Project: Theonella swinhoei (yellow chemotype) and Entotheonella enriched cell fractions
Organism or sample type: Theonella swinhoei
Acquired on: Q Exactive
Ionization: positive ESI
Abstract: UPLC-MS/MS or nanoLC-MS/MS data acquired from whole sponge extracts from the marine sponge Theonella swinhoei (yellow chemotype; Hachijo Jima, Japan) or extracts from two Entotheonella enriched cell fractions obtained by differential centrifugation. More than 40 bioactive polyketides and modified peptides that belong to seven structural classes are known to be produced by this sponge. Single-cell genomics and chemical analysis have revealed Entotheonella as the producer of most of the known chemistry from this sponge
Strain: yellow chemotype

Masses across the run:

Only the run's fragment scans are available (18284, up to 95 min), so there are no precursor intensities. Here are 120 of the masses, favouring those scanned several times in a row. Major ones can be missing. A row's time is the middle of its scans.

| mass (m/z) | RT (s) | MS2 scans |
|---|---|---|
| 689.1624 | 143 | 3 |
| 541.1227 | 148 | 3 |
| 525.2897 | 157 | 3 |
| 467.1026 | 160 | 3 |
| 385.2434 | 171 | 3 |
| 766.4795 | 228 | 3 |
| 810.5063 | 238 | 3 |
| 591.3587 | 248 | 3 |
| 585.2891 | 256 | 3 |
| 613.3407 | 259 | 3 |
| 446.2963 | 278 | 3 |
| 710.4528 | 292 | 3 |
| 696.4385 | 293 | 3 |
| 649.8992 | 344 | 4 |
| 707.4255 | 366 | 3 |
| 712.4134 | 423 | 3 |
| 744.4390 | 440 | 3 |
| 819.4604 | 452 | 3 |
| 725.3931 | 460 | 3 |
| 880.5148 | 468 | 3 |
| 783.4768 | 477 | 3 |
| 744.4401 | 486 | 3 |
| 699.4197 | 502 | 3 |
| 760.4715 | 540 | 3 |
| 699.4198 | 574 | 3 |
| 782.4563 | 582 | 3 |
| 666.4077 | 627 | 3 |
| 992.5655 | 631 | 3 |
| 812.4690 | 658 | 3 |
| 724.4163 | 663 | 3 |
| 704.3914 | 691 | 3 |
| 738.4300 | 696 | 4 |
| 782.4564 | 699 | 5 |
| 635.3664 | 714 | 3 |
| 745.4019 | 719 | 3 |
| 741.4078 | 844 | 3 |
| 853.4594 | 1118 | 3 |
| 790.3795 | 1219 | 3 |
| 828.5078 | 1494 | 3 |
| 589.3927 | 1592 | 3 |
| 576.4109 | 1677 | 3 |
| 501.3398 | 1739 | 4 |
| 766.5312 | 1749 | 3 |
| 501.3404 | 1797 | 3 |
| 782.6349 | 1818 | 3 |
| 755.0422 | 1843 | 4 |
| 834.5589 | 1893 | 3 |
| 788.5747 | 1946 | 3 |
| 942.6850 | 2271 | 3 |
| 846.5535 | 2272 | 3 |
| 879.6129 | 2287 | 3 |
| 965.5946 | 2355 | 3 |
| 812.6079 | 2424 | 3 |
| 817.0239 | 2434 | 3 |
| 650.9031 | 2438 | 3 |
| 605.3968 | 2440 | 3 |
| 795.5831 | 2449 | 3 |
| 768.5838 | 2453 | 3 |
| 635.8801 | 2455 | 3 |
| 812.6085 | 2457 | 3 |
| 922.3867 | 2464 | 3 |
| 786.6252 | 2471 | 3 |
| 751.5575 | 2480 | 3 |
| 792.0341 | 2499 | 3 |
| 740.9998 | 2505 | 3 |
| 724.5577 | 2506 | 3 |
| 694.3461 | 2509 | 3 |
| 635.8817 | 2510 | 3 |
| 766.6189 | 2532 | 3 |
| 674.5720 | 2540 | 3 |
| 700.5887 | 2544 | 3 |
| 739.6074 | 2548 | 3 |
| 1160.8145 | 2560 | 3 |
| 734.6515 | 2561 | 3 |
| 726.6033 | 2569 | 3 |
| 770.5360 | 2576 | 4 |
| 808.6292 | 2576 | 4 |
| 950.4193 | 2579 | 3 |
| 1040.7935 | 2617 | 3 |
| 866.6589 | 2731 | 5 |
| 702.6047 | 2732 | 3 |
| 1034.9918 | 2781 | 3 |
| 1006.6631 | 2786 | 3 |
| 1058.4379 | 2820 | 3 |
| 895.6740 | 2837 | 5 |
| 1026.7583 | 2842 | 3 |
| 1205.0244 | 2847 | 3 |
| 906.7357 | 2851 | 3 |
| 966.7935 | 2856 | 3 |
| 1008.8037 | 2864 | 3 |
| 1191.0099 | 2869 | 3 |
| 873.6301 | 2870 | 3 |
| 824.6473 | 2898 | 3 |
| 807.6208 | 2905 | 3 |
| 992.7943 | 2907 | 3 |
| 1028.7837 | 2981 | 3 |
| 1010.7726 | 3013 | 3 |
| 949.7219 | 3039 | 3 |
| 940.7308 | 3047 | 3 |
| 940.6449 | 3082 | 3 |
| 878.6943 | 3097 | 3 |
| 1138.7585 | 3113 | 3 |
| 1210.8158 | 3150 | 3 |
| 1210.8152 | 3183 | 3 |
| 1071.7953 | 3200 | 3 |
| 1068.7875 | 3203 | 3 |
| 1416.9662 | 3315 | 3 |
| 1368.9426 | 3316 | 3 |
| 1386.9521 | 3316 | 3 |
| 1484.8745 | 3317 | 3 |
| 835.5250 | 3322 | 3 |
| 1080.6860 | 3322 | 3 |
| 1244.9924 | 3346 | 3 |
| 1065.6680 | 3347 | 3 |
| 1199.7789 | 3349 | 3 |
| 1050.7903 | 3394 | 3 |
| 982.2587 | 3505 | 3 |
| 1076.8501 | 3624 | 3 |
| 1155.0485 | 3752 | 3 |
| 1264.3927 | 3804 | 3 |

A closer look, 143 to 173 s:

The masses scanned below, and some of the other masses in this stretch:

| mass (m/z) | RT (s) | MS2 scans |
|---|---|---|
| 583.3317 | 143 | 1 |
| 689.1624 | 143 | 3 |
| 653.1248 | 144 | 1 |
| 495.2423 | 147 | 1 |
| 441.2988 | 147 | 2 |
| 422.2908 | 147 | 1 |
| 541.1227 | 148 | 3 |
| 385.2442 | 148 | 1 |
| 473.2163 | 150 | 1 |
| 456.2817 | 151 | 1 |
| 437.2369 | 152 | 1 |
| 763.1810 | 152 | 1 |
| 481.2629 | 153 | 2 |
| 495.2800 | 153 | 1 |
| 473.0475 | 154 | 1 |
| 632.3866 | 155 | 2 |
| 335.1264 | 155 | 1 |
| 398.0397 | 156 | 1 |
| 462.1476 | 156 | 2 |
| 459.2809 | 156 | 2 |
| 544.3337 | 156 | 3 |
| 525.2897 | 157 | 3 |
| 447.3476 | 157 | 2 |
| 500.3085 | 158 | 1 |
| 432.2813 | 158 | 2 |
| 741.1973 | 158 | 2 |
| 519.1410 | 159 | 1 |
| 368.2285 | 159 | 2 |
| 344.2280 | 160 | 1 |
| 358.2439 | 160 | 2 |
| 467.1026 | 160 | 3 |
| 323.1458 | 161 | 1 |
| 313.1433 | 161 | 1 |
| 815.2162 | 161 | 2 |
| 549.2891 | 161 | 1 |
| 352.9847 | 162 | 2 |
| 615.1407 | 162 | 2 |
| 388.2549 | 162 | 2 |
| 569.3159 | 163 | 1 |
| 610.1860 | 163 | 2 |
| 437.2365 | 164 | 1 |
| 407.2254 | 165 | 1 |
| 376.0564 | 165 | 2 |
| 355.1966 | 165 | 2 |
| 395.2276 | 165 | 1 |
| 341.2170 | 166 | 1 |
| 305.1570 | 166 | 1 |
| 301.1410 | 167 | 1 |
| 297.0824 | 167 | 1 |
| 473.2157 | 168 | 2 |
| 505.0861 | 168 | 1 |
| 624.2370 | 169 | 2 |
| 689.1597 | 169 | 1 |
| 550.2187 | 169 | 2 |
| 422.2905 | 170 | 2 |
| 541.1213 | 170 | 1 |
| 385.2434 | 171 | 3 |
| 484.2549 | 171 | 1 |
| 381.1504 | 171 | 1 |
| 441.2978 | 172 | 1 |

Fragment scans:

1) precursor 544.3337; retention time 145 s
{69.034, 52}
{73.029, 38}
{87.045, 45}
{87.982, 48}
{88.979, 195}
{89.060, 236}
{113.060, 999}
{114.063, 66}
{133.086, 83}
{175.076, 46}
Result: Likely formula C24H46O12 ([M+NH4]+, ion C24H50NO12+).
Peak assignments: m/z 175.076 C11H11O2+ | m/z 113.060 C6H9O2+ | m/z 89.060 C4H9O2+ | m/z 87.045 C4H7O2+ | m/z 69.034 C4H5O+
Chance of each structure for C24H46O12 [M+NH4]+: C=C(C)C(=O)OCCOCCOCCOCCOCCOCCOCCOCCOCCOCCO: 40% | C#COCCOCCOCCOCCOCCOCCOCCOCCOCCOCCOCCO: 7% | other: 53%

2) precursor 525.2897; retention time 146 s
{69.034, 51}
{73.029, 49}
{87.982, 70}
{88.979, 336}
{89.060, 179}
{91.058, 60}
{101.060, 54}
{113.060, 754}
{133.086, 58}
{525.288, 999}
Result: Likely formula C24H44O12 ([M+H]+, ion C24H45O12+).
Peak assignments: m/z 525.288 C24H45O12+ (precursor) | m/z 113.060 C6H9O2+ | m/z 101.060 C5H9O2+ | m/z 89.060 C4H9O2+ | m/z 73.029 C3H5O2+ | m/z 69.034 C4H5O+

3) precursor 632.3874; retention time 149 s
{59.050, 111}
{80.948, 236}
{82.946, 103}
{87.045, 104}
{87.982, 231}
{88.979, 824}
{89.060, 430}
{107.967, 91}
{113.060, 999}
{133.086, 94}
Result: Tentatively C=C(C)C(=O)OCCOCCOCCOCCOCCOCCOCCOCCOCCOCCOCCOCCO (C28H54O14, [M+NH4]+). A better scan would help confirm this.
Peak assignments: m/z 113.060 C6H9O2+ | m/z 89.060 C4H9O2+ | m/z 87.045 C4H7O2+ | m/z 59.050 C3H7O+
Chance of each structure for C28H54O14 [M+NH4]+: C=C(C)C(=O)OCCOCCOCCOCCOCCOCCOCCOCCOCCOCCOCCOCCO: 55% | other: 45%

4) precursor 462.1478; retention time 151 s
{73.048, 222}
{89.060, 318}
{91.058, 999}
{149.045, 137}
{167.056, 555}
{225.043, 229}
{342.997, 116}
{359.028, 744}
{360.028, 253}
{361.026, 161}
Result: Likely siloxane background ion.

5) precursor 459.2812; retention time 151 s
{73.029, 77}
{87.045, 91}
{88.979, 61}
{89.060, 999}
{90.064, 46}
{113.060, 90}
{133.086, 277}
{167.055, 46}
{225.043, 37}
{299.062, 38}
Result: Likely decaethylene glycol, OCCOCCOCCOCCOCCOCCOCCOCCOCCOCCO (C20H42O11, [M+H]+). Class: Organooxygen compounds. A better scan would help confirm this.
Peak assignments: m/z 167.055 C5H11O6+ | m/z 113.060 C6H9O2+ | m/z 89.060 C4H9O2+ from *CCOCCO | m/z 87.045 C4H7O2+ | m/z 73.029 C3H5O2+
Chance of each structure for C20H42O11 [M+H]+: decaethylene glycol, OCCOCCOCCOCCOCCOCCOCCOCCOCCOCCO: 81% | other: 19%

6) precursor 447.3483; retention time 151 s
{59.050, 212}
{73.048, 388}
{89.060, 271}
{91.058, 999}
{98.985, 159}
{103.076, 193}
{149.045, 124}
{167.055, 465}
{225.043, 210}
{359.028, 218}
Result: Fragments with one fitting formula: 89.060 C4H9O2+, 59.050 C3H7O+. Often a marker: 89.060 (polyethylene glycol unit); isomers are possible.

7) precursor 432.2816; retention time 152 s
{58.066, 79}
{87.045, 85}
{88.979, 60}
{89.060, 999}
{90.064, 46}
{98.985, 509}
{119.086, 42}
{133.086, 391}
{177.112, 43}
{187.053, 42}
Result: Tentatively Nonaethylene glycol, OCCOCCOCCOCCOCCOCCOCCOCCOCCO (C18H38O10, [M+NH4]+).
Peak assignments: m/z 177.112 C8H17O4+ | m/z 119.086 C9H11+ | m/z 89.060 C4H9O2+ | m/z 87.045 C4H7O2+
Chance of each structure for C18H38O10 [M+NH4]+: Nonaethylene glycol, OCCOCCOCCOCCOCCOCCOCCOCCOCCO: 53% | other: 47%

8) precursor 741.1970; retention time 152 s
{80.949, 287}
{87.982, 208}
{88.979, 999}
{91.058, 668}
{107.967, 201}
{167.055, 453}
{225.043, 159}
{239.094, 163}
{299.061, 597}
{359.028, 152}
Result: Likely siloxane background ion. A better scan would help confirm this.

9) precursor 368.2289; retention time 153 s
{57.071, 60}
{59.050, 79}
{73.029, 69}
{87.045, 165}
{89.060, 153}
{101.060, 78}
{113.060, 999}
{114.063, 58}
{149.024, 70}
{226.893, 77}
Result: Likely formula C16H30O8 ([M+NH4]+, ion C16H34NO8+).
Peak assignments: m/z 113.060 C6H9O2+ | m/z 101.060 C5H9O2+ | m/z 89.060 C4H9O2+ | m/z 87.045 C4H7O2+ | m/z 73.029 C3H5O2+ | m/z 59.050 C3H7O+ | m/z 57.071 C4H9+
Chance of each structure for C16H30O8 [M+NH4]+: C=C(C)C(=O)OCCOCCOCCOCCOCCOCCO: 24% | other: 76%

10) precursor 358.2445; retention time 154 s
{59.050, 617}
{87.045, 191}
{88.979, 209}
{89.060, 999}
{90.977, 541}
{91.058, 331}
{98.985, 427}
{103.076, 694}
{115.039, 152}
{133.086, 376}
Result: Tentatively COCCOCCOCCOCCOCCOCCOCCO (C15H32O8, [M+NH4]+).
Peak assignments: m/z 115.039 C5H7O3+ | m/z 103.076 C5H11O2+ | m/z 89.060 C4H9O2+ | m/z 87.045 C4H7O2+ | m/z 59.050 C3H7O+
Chance of each structure for C15H32O8 [M+NH4]+: COCCOCCOCCOCCOCCOCCOCCO: 68% | other: 32%

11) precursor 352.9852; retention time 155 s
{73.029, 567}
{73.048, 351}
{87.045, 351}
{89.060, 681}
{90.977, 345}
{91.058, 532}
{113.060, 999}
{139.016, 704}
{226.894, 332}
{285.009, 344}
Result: Fragments with one fitting formula: 89.060 C4H9O2+, 87.045 C4H7O2+, 73.029 C3H5O2+. Often a marker: 89.060 (polyethylene glycol unit); isomers are possible.

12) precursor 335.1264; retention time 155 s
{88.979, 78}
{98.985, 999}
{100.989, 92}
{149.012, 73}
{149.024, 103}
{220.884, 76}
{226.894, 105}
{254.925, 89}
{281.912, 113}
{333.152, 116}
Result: Unassigned.

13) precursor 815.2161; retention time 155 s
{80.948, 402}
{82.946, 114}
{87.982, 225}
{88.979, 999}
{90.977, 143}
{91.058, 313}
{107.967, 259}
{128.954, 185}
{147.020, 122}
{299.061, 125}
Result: Likely siloxane background ion. A better scan would help confirm this.

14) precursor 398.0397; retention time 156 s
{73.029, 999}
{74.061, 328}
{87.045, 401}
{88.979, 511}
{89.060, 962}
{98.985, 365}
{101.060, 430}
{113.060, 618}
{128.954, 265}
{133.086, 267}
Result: Fragments with one fitting formula: 89.060 C4H9O2+, 87.045 C4H7O2+, 74.061 C3H8NO+, 73.029 C3H5O2+. Often a marker: 89.060 (polyethylene glycol unit); isomers are possible. Formula candidates: C12H18NO10P2+, score 0.08.

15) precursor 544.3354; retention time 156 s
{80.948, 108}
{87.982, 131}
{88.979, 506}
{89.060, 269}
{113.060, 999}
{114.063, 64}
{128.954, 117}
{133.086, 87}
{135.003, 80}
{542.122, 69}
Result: Best ion formula, uncertain: C24H50NO12+. A better scan would help confirm this.
Peak assignments: m/z 113.060 C6H9O2+ | m/z 89.060 C4H9O2+
Chance of each structure for C24H46O12 [M+NH4]+: C=C(C)C(=O)OCCOCCOCCOCCOCCOCCOCCOCCOCCOCCO: 33% | C#COCCOCCOCCOCCOCCOCCOCCOCCOCCOCCOCCO: 4% | other: 63%

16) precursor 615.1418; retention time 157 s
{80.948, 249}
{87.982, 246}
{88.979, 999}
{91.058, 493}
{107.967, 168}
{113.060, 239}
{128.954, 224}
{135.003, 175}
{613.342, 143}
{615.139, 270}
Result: Unknown.

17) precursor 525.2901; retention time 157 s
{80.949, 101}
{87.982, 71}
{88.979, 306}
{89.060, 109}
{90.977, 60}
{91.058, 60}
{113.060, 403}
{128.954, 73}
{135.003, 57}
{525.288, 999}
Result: Likely formula C24H44O12 ([M+H]+, ion C24H45O12+).

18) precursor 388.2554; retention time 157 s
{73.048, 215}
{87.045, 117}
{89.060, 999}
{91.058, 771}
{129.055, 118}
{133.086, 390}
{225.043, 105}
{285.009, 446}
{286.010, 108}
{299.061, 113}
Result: [M+NH4]+ of C16H34O9; a weak lead is Octaethylene glycol, OCCOCCOCCOCCOCCOCCOCCOCCO or something close to it. Much of the strong signal is not assigned to this ion.

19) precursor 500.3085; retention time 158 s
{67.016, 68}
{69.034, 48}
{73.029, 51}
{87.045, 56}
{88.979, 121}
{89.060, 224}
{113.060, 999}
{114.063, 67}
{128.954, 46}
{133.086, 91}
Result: Tentatively C=C(C)C(=O)OCCOCCOCCOCCOCCOCCOCCOCCOCCO (C22H42O11, [M+NH4]+).
Peak assignments: m/z 113.060 C6H9O2+ | m/z 89.060 C4H9O2+ | m/z 87.045 C4H7O2+ | m/z 73.029 C3H5O2+ | m/z 69.034 C4H5O+
Chance of each structure for C22H42O11 [M+NH4]+: C=C(C)C(=O)OCCOCCOCCOCCOCCOCCOCCOCCOCCO: 51% | other: 49%

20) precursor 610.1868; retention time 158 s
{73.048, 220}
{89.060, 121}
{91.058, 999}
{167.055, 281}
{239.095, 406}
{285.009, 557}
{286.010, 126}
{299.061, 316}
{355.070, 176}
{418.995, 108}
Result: Likely siloxane background ion.

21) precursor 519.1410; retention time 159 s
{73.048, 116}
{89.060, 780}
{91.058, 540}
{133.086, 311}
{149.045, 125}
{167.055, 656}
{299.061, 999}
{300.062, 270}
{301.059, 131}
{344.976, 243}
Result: Likely siloxane background ion.

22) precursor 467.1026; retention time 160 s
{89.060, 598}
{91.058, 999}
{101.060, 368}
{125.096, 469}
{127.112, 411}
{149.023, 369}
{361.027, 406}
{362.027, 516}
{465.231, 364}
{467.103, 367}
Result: Fragments with one fitting formula: 89.060 C4H9O2+. Often a marker: 89.060 (polyethylene glycol unit); isomers are possible.

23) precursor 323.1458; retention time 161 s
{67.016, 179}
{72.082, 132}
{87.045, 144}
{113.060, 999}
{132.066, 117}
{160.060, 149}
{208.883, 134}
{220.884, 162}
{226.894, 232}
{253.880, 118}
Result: Fragments with one fitting formula: 132.066 C5H10NO3+, 87.045 C4H7O2+, 72.082 C4H10N+.

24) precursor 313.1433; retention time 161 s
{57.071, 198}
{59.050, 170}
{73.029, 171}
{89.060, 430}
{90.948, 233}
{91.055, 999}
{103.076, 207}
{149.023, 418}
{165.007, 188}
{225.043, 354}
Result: [M+H]+ of C19H20O4; a weak lead is Benzyl butyl phthalate, CCCCOC(=O)c1ccccc1C(=O)OCc1ccccc1 or something close to it.
Peak assignments: m/z 103.076 C5H11O2+ | m/z 91.055 C7H7+ | m/z 73.029 C3H5O2+ | m/z 59.050 C3H7O+ | m/z 57.071 C4H9+

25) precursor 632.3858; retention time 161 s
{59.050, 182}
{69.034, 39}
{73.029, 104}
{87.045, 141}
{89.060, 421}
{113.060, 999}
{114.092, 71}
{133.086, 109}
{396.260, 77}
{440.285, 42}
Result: [M+NH4]+ of C28H54O14; a weak lead is C=C(C)C(=O)OCCOCCOCCOCCOCCOCCOCCOCCOCCOCCOCCOCCO or something close to it.
Peak assignments: m/z 440.285 C20H42NO9+ loss of C8H16O5 | m/z 396.260 C18H38NO8+ | m/z 113.060 C6H9O2+ | m/z 89.060 C4H9O2+ | m/z 87.045 C4H7O2+ | m/z 73.029 C3H5O2+ | m/z 59.050 C3H7O+
Chance of each structure for C28H54O14 [M+NH4]+: C=C(C)C(=O)OCCOCCOCCOCCOCCOCCOCCOCCOCCOCCOCCOCCO: 36% | other: 64%

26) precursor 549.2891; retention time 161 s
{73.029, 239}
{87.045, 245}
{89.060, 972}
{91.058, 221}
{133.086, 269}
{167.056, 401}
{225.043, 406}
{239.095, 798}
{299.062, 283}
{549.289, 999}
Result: Fragments with one fitting formula: 89.060 C4H9O2+, 87.045 C4H7O2+, 73.029 C3H5O2+. Often a marker: 89.060 (polyethylene glycol unit); isomers are possible.

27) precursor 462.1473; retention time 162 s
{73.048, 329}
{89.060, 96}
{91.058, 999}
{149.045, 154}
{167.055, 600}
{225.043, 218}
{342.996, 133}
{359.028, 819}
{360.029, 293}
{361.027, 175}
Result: Likely siloxane background ion.

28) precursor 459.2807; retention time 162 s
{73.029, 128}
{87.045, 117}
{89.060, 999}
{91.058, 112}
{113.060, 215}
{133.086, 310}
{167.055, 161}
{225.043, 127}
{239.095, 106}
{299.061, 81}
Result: Fragments with one fitting formula: 89.060 C4H9O2+, 87.045 C4H7O2+, 73.029 C3H5O2+. Often a marker: 89.060 (polyethylene glycol unit); isomers are possible.

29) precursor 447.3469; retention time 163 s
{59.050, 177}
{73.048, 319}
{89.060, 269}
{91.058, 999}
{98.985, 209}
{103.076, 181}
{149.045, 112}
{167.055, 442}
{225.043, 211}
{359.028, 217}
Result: Fragments with one fitting formula: 89.060 C4H9O2+, 59.050 C3H7O+. Often a marker: 89.060 (polyethylene glycol unit); isomers are possible.

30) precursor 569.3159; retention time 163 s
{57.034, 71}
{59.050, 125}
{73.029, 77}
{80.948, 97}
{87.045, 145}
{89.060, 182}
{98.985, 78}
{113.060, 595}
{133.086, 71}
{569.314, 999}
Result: Best ion formula, uncertain: C26H49O13+.
Peak assignments: m/z 569.314 C26H49O13+ (precursor) | m/z 113.060 C6H9O2+ | m/z 89.060 C4H9O2+ | m/z 87.045 C4H7O2+ | m/z 73.029 C3H5O2+ | m/z 59.050 C3H7O+ | m/z 57.034 C3H5O+

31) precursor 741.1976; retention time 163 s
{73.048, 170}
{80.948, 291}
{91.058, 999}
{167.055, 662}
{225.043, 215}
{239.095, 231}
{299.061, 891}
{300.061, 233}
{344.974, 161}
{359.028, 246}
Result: Likely siloxane background ion.

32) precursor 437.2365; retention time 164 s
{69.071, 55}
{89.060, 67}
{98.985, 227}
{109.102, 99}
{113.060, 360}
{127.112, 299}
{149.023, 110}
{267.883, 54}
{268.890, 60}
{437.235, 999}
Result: Tentatively Nonaethylene glycol, OCCOCCOCCOCCOCCOCCOCCOCCOCCO (C18H38O10, [M+Na]+). This ion alone may not settle the call.
Peak assignments: m/z 437.235 C18H38NaO10+ (precursor) | m/z 127.112 C8H15O+ | m/z 113.060 C6H9O2+ | m/z 109.102 C8H13+ | m/z 89.060 C4H9O2+ | m/z 69.071 C5H9+

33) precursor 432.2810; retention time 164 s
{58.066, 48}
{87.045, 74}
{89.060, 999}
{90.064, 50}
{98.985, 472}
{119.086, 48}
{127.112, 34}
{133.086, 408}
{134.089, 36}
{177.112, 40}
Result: Tentatively Nonaethylene glycol, OCCOCCOCCOCCOCCOCCOCCOCCOCCO (C18H38O10, [M+NH4]+).
Peak assignments: m/z 177.112 C8H17O4+ | m/z 119.086 C9H11+ | m/z 89.060 C4H9O2+ | m/z 87.045 C4H7O2+
Chance of each structure for C18H38O10 [M+NH4]+: Nonaethylene glycol, OCCOCCOCCOCCOCCOCCOCCOCCOCCO: 53% | other: 47%

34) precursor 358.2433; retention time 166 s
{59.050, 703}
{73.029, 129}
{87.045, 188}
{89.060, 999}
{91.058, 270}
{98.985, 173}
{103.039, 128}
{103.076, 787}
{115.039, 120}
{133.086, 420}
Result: Tentatively COCCOCCOCCOCCOCCOCCOCCO (C15H32O8, [M+NH4]+). Class: Organooxygen compounds.
Peak assignments: m/z 115.039 C5H7O3+ | m/z 103.076 C5H11O2+ | m/z 103.039 C4H7O3+ | m/z 89.060 C4H9O2+ | m/z 87.045 C4H7O2+ | m/z 73.029 C3H5O2+ | m/z 59.050 C3H7O+
Chance of each structure for C15H32O8 [M+NH4]+: COCCOCCOCCOCCOCCOCCOCCO: 57% | COCCOCCOCCOCOCCOCCOCCOC: 3% | other: 40%

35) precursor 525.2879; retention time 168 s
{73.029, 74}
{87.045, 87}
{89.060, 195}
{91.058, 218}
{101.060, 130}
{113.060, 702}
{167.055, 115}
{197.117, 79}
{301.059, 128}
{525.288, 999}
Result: Best ion formula, uncertain: C24H45O12+. A better scan would help confirm this.
Peak assignments: m/z 525.288 C24H45O12+ (precursor) | m/z 197.117 C11H17O3+ | m/z 167.055 C5H11O6+ | m/z 113.060 C6H9O2+ | m/z 101.060 C5H9O2+ | m/z 89.060 C4H9O2+ | m/z 87.045 C4H7O2+ | m/z 73.029 C3H5O2+

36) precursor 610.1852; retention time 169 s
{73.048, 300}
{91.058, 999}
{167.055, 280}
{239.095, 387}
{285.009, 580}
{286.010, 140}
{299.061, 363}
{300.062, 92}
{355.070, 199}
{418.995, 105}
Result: Likely siloxane background ion.

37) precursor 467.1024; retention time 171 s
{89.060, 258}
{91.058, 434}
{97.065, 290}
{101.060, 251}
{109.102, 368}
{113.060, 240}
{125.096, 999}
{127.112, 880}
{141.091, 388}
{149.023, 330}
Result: Fragments with one fitting formula: 89.060 C4H9O2+. Often a marker: 89.060 (polyethylene glycol unit); isomers are possible.

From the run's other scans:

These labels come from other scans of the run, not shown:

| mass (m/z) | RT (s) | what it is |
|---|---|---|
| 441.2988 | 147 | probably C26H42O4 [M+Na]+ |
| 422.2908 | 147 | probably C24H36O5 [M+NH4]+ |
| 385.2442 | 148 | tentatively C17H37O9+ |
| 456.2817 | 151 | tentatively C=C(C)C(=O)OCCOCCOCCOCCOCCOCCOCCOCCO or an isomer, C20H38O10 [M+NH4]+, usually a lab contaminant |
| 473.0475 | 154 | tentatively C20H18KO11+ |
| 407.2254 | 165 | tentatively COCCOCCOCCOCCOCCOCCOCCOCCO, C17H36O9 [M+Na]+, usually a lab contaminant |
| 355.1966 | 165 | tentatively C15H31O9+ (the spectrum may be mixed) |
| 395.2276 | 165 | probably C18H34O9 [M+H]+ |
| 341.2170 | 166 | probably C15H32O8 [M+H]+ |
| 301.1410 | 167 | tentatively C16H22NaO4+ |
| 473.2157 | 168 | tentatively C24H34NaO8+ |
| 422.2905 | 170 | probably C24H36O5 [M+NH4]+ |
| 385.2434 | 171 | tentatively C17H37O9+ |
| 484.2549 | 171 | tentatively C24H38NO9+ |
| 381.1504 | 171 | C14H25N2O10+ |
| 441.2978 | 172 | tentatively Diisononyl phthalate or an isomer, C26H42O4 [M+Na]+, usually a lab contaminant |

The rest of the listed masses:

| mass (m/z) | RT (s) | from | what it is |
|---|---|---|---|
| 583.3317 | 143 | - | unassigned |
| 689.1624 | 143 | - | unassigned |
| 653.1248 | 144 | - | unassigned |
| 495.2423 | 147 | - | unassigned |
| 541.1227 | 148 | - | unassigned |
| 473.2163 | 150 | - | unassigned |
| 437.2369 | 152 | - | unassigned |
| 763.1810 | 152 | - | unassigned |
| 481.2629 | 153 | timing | probably [M+Na]+ of the molecule that gives 459.2809 (likely decaethylene glycol), usually a lab contaminant |
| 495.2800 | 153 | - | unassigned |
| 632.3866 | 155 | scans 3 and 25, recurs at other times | tentatively C=C(C)C(=O)OCCOCCOCCOCCOCCOCCOCCOCCOCCOCCOCCOCCO, C28H54O14 [M+NH4]+, usually a lab contaminant (perhaps background, or a peak's tail) |
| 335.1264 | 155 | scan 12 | unassigned |
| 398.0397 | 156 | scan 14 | unassigned |
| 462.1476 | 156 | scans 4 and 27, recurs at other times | probably a siloxane background ion (perhaps background, or a peak's tail) |
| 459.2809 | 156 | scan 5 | likely decaethylene glycol, C20H42O11 [M+H]+, usually a lab contaminant |
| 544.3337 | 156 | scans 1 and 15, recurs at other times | probably C24H46O12 [M+NH4]+ (perhaps background, or a peak's tail) |
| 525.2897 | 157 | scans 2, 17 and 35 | probably C24H44O12 [M+H]+ |
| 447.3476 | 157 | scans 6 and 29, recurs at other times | unassigned (perhaps background, or a peak's tail) |
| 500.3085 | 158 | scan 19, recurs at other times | tentatively C=C(C)C(=O)OCCOCCOCCOCCOCCOCCOCCOCCOCCO, C22H42O11 [M+NH4]+, usually a lab contaminant (perhaps background, or a peak's tail) |
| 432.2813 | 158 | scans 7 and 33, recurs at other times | tentatively Nonaethylene glycol, C18H38O10 [M+NH4]+, usually a lab contaminant (perhaps background, or a peak's tail) |
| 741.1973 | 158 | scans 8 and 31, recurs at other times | probably a siloxane background ion (perhaps background, or a peak's tail) |
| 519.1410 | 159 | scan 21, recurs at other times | probably a siloxane background ion (perhaps background, or a peak's tail) |
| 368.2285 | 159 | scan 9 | probably C16H30O8 [M+NH4]+ |
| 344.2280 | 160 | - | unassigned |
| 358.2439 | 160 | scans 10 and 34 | tentatively COCCOCCOCCOCCOCCOCCOCCO, C15H32O8 [M+NH4]+, usually a lab contaminant |
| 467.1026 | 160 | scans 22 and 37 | unassigned |
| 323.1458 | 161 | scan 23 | unassigned |
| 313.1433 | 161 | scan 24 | tentatively Benzyl butyl phthalate or an isomer, C19H20O4 [M+H]+, usually a lab contaminant |
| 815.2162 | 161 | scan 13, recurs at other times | probably a siloxane background ion (perhaps background, or a peak's tail) |
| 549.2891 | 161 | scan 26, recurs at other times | unassigned (perhaps background, or a peak's tail) |
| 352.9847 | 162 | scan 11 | unassigned |
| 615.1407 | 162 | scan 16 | unassigned |
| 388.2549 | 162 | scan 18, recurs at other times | tentatively Octaethylene glycol or an isomer, C16H34O9 [M+NH4]+ (the spectrum may be mixed), usually a lab contaminant (perhaps background, or a peak's tail) |
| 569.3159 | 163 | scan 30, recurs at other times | tentatively C26H49O13+ (perhaps background, or a peak's tail) |
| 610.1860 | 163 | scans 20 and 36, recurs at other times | probably a siloxane background ion (perhaps background, or a peak's tail) |
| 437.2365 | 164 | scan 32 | tentatively Nonaethylene glycol, C18H38O10 [M+Na]+, usually a lab contaminant |
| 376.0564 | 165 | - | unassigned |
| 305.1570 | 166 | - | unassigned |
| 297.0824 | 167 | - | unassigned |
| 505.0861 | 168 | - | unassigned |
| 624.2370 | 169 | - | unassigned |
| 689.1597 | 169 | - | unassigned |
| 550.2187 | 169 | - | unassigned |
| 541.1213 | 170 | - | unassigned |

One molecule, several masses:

- At 156 s, 2 masses probably come from one molecule, likely decaethylene glycol (C20H42O11), usually a lab contaminant: 459.2809 [M+H]+ and 481.2629 [M+Na]+.